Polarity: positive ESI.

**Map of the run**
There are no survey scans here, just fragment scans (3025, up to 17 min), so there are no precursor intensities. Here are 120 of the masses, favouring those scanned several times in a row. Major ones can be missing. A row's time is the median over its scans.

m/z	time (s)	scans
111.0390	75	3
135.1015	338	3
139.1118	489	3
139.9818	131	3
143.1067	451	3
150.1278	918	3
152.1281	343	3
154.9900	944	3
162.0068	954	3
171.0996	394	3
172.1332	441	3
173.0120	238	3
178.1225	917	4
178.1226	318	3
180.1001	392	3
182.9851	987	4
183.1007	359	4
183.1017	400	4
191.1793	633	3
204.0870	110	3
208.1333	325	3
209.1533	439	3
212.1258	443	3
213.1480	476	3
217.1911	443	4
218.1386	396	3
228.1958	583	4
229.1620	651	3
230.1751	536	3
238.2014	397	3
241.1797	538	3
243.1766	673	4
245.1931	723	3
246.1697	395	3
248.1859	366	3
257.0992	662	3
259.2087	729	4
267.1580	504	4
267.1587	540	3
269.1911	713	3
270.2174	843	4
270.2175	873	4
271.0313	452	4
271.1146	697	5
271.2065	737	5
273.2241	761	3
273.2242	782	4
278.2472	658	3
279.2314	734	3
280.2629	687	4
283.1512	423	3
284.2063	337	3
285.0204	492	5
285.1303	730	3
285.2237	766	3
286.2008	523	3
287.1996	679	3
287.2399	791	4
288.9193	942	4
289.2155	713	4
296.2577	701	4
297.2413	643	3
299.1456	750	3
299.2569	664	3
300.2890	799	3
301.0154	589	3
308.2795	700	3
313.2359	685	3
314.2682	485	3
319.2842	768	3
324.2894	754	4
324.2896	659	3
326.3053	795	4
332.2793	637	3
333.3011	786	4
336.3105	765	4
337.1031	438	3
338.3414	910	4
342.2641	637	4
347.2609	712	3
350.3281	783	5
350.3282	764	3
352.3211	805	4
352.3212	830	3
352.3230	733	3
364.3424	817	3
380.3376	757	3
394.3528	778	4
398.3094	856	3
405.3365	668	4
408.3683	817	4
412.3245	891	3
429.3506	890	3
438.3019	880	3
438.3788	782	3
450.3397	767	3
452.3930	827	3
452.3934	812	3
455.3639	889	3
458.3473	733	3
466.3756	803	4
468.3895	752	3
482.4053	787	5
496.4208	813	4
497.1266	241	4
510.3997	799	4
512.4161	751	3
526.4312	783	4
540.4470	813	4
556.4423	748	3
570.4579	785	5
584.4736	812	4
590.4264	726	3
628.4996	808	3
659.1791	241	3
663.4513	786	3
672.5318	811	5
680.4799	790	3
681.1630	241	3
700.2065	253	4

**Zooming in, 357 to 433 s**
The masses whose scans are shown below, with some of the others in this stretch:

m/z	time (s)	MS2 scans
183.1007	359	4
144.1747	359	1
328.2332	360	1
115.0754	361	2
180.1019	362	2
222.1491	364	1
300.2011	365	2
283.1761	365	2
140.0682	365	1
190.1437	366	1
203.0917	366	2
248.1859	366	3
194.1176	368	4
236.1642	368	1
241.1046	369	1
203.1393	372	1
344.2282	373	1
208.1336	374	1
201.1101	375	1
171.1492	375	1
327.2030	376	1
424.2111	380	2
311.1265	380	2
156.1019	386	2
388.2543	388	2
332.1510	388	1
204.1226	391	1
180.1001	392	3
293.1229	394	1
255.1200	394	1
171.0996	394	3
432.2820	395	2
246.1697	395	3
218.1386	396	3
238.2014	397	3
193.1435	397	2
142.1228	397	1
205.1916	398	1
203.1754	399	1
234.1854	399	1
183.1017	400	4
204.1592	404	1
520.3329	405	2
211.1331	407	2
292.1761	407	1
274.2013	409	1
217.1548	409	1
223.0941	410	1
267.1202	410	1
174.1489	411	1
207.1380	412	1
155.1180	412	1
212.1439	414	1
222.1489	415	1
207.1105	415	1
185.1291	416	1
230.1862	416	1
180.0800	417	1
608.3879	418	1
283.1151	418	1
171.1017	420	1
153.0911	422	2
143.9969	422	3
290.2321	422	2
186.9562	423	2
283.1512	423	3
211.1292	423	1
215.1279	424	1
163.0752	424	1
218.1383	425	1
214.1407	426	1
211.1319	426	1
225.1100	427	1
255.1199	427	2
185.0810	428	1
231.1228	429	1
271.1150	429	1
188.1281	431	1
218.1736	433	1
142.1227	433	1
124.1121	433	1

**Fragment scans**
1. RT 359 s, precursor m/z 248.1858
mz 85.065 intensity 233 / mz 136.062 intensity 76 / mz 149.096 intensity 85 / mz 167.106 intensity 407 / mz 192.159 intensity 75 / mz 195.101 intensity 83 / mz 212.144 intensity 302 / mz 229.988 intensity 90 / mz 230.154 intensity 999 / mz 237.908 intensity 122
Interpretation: Best ion formula, uncertain: C12H26NO4+.

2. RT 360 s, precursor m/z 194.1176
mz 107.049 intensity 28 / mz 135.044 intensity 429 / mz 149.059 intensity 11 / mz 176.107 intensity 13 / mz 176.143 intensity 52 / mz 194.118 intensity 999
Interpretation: Composition C11H16NO2+; not identified further.

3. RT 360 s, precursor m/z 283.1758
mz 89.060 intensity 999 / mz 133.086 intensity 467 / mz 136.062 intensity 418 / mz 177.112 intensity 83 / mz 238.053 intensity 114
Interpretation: Hexaethylene glycol, OCCOCCOCCOCCOCCOCCO; C12H26O7, [M+H]+. No standard was run. Likely class: Organooxygen compounds.
Possible structures for C12H26O7 [M+H]+ (probability):
- Hexaethylene glycol, OCCOCCOCCOCCOCCOCCO: 1.00
- none of these: 0.00

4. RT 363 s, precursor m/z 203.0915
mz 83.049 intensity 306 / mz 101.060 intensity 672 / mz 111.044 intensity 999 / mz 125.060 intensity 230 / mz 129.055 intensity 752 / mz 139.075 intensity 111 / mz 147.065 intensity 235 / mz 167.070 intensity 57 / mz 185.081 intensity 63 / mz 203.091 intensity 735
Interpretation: Ion C9H15O5+, likely [M+H]+ of C9H14O5; structure open.
Possible structures (probability):
- 6-(2,3-dihydroxypropoxy)-6-oxohexanoic acid, O=C(O)CCCCC(=O)OCC(O)CO as [M+H-H2O]+: 0.09
- 6-(oxiran-2-ylmethoxy)-6-oxohexanoic acid, O=C(O)CCCCC(=O)OCC1CO1 as [M+H]+: 0.03
- O=C1CCCCC(=O)OCC(O)CO1 as [M+H]+ (in silico): 0.03
- none of these: 0.85

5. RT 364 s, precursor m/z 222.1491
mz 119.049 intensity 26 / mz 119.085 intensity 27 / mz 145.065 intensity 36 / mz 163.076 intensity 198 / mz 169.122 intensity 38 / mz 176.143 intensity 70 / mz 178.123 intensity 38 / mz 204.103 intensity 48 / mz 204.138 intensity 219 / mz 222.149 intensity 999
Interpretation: Composition C13H20NO2+; not identified further.

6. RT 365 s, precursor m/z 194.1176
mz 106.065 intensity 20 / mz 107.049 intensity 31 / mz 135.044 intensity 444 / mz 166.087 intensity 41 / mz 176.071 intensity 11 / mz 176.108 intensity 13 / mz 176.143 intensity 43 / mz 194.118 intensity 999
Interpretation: Composition C11H16NO2+; not identified further.

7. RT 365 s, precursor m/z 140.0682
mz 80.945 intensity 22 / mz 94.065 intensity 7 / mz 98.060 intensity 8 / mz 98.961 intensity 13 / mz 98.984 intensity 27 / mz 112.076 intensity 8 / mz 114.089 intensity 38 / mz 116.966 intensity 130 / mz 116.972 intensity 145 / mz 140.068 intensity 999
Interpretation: Likely inorganic or metal-containing ion.

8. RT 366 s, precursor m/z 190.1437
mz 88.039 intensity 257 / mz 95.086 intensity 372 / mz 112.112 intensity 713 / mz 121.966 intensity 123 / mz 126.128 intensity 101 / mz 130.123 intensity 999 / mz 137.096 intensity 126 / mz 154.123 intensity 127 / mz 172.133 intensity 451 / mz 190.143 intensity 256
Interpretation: Ion C9H20NO3+, likely [M+H]+ of C9H19NO3; structure open. Likely class: Carboxylic acids and derivatives.
Possible structures for C9H19NO3 [M+H]+ (probability):
- CCCCCC(O)C(N)CC(=O)O (in silico): 0.19
- CCCCC(O)CC(N)CC(=O)O (in silico): 0.03
- none of these: 0.78

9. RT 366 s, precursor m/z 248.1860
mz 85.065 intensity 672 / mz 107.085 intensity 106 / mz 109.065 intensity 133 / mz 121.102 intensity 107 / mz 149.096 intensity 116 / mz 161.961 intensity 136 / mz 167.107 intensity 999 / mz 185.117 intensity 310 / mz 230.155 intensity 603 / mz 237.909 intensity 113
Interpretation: Ion C12H26NO4+, likely [M+NH4]+ of C12H22O4; structure open.

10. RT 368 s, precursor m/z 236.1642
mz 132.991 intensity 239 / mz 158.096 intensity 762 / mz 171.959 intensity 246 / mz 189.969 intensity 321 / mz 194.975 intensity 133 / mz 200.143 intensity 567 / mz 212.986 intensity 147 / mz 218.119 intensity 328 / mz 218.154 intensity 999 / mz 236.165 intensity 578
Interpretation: Composition C14H22NO2+; not identified further.

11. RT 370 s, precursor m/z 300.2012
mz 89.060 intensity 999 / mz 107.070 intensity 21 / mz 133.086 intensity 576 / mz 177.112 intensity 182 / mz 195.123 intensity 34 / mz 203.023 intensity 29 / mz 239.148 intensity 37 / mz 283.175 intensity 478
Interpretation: Comes out with scan 3, and together they fit one molecule, C12H26O7, as [M+H]+ there and [M+NH4]+ here. Hexaethylene glycol, OCCOCCOCCOCCOCCOCCO; C12H26O7, [M+NH4]+. No standard was run. Likely class: Organooxygen compounds.
Possible structures for C12H26O7 [M+NH4]+ (probability):
- Hexaethylene glycol, OCCOCCOCCOCCOCCOCCO: 0.95
- none of these: 0.05

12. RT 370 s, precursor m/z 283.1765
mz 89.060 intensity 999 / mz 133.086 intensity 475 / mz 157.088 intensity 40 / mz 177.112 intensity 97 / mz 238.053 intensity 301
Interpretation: Level 2: Hexaethylene glycol | C12H26O7 | [M+H]+ | OCCOCCOCCOCCOCCOCCO

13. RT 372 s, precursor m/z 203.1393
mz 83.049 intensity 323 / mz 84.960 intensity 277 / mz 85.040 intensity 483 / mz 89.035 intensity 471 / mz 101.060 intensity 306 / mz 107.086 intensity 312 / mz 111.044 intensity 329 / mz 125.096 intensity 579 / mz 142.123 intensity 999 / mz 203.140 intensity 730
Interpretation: Ion C9H19N2O3+, likely [M+H]+ of C9H18N2O3; structure open.

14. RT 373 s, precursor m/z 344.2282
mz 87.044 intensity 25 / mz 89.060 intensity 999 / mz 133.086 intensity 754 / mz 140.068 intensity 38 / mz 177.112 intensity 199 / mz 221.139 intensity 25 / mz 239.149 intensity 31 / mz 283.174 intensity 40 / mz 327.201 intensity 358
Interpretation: heptaethylene glycol, OCCOCCOCCOCCOCCOCCOCCO; C14H30O8, [M+NH4]+. No standard was run. Likely class: Organooxygen compounds.
Possible structures for C14H30O8 [M+NH4]+ (probability):
- heptaethylene glycol, OCCOCCOCCOCCOCCOCCOCCO: 0.96
- none of these: 0.04

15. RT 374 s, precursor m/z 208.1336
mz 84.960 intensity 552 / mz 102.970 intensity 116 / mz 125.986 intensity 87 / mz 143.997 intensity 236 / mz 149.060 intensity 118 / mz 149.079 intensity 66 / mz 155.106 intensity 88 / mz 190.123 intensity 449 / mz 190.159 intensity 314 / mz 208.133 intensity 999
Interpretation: Best ion formula, uncertain: C12H18NO2+. This spectrum alone may not be enough to confirm it.

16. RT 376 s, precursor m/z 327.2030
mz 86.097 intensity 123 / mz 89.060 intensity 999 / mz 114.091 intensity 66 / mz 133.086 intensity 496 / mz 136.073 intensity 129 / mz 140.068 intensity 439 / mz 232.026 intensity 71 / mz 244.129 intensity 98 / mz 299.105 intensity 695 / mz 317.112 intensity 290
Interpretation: Comes out with scan 14, and together they fit one molecule, C14H30O8, as [M+NH4]+ there and [M+H]+ here. Going by this scan only: Small ions: 133.086 C6H13O3+, 89.060 C4H9O2+, 86.097 C5H12N+. Often a marker: 133.086 (polyethylene glycol unit), 89.060 (polyethylene glycol unit); isomers are possible.

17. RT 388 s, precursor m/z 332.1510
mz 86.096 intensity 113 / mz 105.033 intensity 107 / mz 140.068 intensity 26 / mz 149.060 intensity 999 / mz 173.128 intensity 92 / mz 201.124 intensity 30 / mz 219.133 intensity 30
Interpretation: Likely Diethylene glycol dibenzoate, O=C(OCCOCCOC(=O)c1ccccc1)c1ccccc1 (C18H18O5, [M+NH4]+). This scan alone may not settle the call.
Possible structures for C18H18O5 [M+NH4]+ (probability):
- Diethylene glycol dibenzoate, O=C(OCCOCCOC(=O)c1ccccc1)c1ccccc1: 0.73
- none of these: 0.27

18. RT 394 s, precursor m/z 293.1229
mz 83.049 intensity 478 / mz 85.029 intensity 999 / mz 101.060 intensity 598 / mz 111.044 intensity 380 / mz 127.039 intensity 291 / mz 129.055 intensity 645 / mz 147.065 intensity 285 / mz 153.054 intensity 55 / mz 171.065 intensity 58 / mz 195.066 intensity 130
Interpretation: Best ion formula, uncertain: C12H21O8+.

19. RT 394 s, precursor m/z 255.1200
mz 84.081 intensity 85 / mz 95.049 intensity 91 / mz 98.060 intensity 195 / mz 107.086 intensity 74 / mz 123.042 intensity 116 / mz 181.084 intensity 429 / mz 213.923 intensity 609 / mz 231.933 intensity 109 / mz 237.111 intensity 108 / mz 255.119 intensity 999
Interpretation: Precursor loses H2O to 237.111. Small ions: 84.081 C5H10N+.

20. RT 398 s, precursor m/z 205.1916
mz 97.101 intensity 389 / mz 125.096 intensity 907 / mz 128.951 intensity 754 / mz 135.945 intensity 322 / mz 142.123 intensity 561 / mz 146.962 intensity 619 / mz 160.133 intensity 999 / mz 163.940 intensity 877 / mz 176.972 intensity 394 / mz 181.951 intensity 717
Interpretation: Best ion formula, uncertain: C10H25N2O2+. This spectrum alone may not be enough to confirm it. Some main peaks are unassigned, so the spectrum may be mixed.

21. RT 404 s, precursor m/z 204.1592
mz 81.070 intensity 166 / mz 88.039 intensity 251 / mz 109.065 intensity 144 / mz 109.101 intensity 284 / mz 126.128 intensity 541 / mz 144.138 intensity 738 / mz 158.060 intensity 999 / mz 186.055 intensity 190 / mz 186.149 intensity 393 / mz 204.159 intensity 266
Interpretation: Ion C10H22NO3+, likely [M+H]+ of C10H21NO3; structure open.
Possible structures for C10H21NO3 [M+H]+ (probability):
- CCCCCCC(O)C(N)CC(=O)O (in silico): 0.08
- CCCCCC(O)CC(N)CC(=O)O (in silico): 0.07
- none of these: 0.85

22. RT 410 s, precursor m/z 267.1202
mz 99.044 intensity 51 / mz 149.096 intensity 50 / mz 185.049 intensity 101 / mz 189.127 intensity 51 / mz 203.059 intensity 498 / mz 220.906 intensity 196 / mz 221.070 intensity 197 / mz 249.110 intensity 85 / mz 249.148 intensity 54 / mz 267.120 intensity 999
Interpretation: Best ion formula, uncertain: C12H20NaO5+. This spectrum alone may not be enough to confirm it.

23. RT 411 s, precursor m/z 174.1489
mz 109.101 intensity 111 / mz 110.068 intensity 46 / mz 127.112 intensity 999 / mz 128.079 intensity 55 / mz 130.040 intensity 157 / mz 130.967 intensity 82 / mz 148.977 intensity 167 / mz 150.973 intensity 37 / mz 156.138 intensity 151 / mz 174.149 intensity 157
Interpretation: Ion C9H20NO2+, likely [M+H]+ of C9H19NO2; structure open.

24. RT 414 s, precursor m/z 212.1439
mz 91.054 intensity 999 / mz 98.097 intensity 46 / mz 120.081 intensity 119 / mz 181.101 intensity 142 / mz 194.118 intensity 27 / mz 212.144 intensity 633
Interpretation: Likely dibemethine, CN(Cc1ccccc1)Cc1ccccc1 (C15H17N, [M+H]+). Likely class: Benzene and substituted derivatives.
Possible structures for C15H17N [M+H]+ (probability):
- dibemethine, CN(Cc1ccccc1)Cc1ccccc1: 0.78
- none of these: 0.22

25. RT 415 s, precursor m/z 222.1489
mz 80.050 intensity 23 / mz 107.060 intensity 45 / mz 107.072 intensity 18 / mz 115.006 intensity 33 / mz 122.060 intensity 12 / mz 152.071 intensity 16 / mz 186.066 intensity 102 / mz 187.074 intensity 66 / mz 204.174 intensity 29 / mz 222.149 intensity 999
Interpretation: Best ion formula, uncertain: C13H20NO2+. This spectrum alone may not be enough to confirm it.

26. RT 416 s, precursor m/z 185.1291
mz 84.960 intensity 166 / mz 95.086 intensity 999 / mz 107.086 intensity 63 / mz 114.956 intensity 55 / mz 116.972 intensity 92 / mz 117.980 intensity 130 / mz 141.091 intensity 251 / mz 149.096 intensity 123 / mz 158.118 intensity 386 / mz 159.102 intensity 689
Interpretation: Precursor loses HCN to 158.118. Small ions: 107.086 C8H11+, 95.086 C7H11+.

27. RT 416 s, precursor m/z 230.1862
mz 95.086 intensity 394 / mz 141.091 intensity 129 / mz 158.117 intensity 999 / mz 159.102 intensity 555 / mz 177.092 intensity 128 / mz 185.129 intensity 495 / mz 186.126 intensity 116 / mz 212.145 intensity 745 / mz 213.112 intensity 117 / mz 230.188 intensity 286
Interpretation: Precursor loses C2H7N to 185.129. Small ions: 159.102 C8H15O3+, 95.086 C7H11+.

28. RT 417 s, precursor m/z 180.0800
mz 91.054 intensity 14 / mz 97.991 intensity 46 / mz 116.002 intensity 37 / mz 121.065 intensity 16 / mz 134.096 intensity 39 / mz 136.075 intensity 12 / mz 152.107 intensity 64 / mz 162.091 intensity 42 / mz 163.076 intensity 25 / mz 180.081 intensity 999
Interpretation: Small ions: 91.054 C7H7+. Often a marker: 91.054 (benzyl or tropylium); isomers are possible.

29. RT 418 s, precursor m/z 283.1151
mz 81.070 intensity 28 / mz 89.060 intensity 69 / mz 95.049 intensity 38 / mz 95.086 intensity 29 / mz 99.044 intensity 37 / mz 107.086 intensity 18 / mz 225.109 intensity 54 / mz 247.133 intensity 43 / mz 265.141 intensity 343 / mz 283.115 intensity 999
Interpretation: Small ions: 107.086 C8H11+, 99.044 C5H7O2+, 95.086 C7H11+, 89.060 C4H9O2+, 81.070 C6H9+. Often a marker: 89.060 (polyethylene glycol unit); isomers are possible.

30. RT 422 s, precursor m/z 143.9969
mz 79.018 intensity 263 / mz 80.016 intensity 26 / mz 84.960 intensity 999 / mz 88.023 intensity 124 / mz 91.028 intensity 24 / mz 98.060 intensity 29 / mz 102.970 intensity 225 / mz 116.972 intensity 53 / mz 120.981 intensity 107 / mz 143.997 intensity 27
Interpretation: Reads as calcium adduct ion (CaC3H6NO3+).

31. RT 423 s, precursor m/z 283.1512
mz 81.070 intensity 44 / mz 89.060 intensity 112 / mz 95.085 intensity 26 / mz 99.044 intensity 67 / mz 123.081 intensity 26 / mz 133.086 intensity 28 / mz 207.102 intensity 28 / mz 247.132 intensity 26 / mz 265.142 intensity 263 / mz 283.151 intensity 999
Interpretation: Ion C13H24NaO5+, likely [M+Na]+ of C13H24O5; structure open. This scan alone may not settle the call.

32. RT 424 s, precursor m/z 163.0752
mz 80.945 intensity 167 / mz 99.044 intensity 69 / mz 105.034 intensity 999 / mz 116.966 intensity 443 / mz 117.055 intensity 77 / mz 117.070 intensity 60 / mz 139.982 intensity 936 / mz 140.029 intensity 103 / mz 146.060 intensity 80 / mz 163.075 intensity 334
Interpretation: Ion C10H11O2+, likely [M+H]+ of C10H10O2; structure open. Some main peaks are unassigned, so the spectrum may be mixed.

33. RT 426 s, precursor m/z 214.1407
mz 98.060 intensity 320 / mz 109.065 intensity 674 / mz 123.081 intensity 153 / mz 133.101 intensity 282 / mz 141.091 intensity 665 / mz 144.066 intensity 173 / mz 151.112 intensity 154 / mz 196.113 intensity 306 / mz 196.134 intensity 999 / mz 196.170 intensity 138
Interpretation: Unassigned.

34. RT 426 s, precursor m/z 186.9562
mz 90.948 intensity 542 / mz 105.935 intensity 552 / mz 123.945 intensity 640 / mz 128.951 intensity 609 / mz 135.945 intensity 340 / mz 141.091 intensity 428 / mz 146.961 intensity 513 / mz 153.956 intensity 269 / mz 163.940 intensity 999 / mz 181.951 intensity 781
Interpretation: Likely inorganic or metal-containing ion.

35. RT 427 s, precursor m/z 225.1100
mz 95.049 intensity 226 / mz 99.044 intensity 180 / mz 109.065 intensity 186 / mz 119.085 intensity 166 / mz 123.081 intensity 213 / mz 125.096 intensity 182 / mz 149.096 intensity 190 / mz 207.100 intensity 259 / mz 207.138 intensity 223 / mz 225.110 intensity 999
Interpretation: Best ion formula, uncertain: C10H18NaO4+. This spectrum alone may not be enough to confirm it.

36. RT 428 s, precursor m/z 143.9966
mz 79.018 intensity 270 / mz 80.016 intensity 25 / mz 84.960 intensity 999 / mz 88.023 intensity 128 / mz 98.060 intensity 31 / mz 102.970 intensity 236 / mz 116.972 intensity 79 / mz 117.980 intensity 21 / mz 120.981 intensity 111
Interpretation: Reads as calcium adduct ion (CaC3H6NO3+).

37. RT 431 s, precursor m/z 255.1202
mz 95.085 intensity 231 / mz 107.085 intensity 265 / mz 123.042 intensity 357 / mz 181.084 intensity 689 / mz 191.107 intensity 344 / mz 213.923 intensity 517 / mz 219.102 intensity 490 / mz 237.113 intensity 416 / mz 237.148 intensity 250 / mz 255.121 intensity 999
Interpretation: Ion C11H20NaO5+, likely [M+Na]+ of C11H20O5; structure open. This scan alone may not settle the call.

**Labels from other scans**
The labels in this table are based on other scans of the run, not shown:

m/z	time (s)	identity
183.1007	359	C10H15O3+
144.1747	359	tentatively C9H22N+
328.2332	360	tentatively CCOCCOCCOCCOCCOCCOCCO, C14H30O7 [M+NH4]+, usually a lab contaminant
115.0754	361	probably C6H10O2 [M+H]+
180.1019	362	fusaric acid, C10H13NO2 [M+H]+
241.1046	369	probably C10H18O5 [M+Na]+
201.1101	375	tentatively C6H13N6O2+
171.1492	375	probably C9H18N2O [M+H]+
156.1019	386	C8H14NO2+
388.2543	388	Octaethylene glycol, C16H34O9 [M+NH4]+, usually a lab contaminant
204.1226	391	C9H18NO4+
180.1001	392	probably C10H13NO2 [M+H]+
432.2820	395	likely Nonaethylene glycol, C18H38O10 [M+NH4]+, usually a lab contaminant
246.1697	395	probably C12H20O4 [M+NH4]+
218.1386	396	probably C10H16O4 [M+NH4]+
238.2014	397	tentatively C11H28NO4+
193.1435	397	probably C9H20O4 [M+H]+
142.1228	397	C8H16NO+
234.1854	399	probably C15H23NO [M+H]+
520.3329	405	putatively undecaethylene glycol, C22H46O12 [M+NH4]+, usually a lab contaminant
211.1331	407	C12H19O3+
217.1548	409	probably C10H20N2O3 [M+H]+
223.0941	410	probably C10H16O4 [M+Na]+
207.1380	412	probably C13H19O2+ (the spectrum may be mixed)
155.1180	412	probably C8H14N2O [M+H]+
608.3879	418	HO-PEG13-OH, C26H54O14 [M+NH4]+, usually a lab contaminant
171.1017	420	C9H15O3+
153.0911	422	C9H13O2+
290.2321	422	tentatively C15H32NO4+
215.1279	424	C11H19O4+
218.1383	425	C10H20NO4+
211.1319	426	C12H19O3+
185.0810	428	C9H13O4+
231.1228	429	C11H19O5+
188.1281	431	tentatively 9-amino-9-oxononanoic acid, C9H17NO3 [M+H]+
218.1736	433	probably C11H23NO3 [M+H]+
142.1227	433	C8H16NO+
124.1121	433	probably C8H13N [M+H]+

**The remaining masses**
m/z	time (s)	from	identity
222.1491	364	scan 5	C13H20NO2+
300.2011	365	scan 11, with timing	probably [M+NH4]+ of the molecule that gives 283.1761 (Hexaethylene glycol), usually a lab contaminant
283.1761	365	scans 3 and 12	Hexaethylene glycol, C12H26O7 [M+H]+, usually a lab contaminant
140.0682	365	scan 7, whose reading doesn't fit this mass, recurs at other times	no label (perhaps background, or a peak's tail)
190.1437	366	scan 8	probably C9H19NO3 [M+H]+
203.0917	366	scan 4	probably C9H14O5 [M+H]+
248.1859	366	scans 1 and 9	probably C12H22O4 [M+NH4]+
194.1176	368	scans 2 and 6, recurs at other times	C11H16NO2+ (perhaps background, or a peak's tail)
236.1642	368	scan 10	C14H22NO2+
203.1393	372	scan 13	probably C9H18N2O3 [M+H]+
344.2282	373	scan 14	heptaethylene glycol, C14H30O8 [M+NH4]+, usually a lab contaminant
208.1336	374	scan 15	tentatively C12H18NO2+
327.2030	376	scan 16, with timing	probably [M+H]+ of the molecule that gives 344.2282 (heptaethylene glycol), usually a lab contaminant
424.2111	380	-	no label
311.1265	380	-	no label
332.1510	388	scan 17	likely Diethylene glycol dibenzoate, C18H18O5 [M+NH4]+, usually a lab contaminant
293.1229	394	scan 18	tentatively C12H21O8+
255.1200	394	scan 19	no label
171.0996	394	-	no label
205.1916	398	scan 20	tentatively C10H25N2O2+ (the spectrum may be mixed)
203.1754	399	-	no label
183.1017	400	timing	probably [M+H-H2O]+ of the molecule that gives 218.1386 (C10H16O4)
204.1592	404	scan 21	probably C10H21NO3 [M+H]+
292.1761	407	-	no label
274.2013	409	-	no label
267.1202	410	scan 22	tentatively C12H20NaO5+
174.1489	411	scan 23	probably C9H19NO2 [M+H]+
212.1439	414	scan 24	likely dibemethine, C15H17N [M+H]+
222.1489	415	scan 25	tentatively C13H20NO2+
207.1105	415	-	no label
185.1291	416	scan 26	no label
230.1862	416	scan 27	no label
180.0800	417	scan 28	no label
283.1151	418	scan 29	no label
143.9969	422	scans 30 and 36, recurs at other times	probably a calcium adduct ion (perhaps background, or a peak's tail)
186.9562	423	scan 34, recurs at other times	probably an inorganic or metal-containing ion (perhaps background, or a peak's tail)
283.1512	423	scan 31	probably C13H24O5 [M+Na]+
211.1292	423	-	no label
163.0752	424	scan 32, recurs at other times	probably C10H10O2 [M+H]+ (the spectrum may be mixed) (perhaps background, or a peak's tail)
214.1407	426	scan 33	no label
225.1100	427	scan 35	tentatively C10H18NaO4+
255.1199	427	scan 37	probably C11H20O5 [M+Na]+
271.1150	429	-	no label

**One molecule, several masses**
- At 365 s, 2 masses probably come from one molecule, Hexaethylene glycol (C12H26O7), usually a lab contaminant: 283.1761 [M+H]+ and 300.2011 [M+NH4]+.
- At 373 s, 2 masses probably come from one molecule, heptaethylene glycol (C14H30O8), usually a lab contaminant: 344.2282 [M+NH4]+ and 327.2030 [M+H]+.
- At 396 s, 2 masses probably come from one molecule, C10H16O4: 218.1386 [M+NH4]+ and 183.1017 [M+H-H2O]+.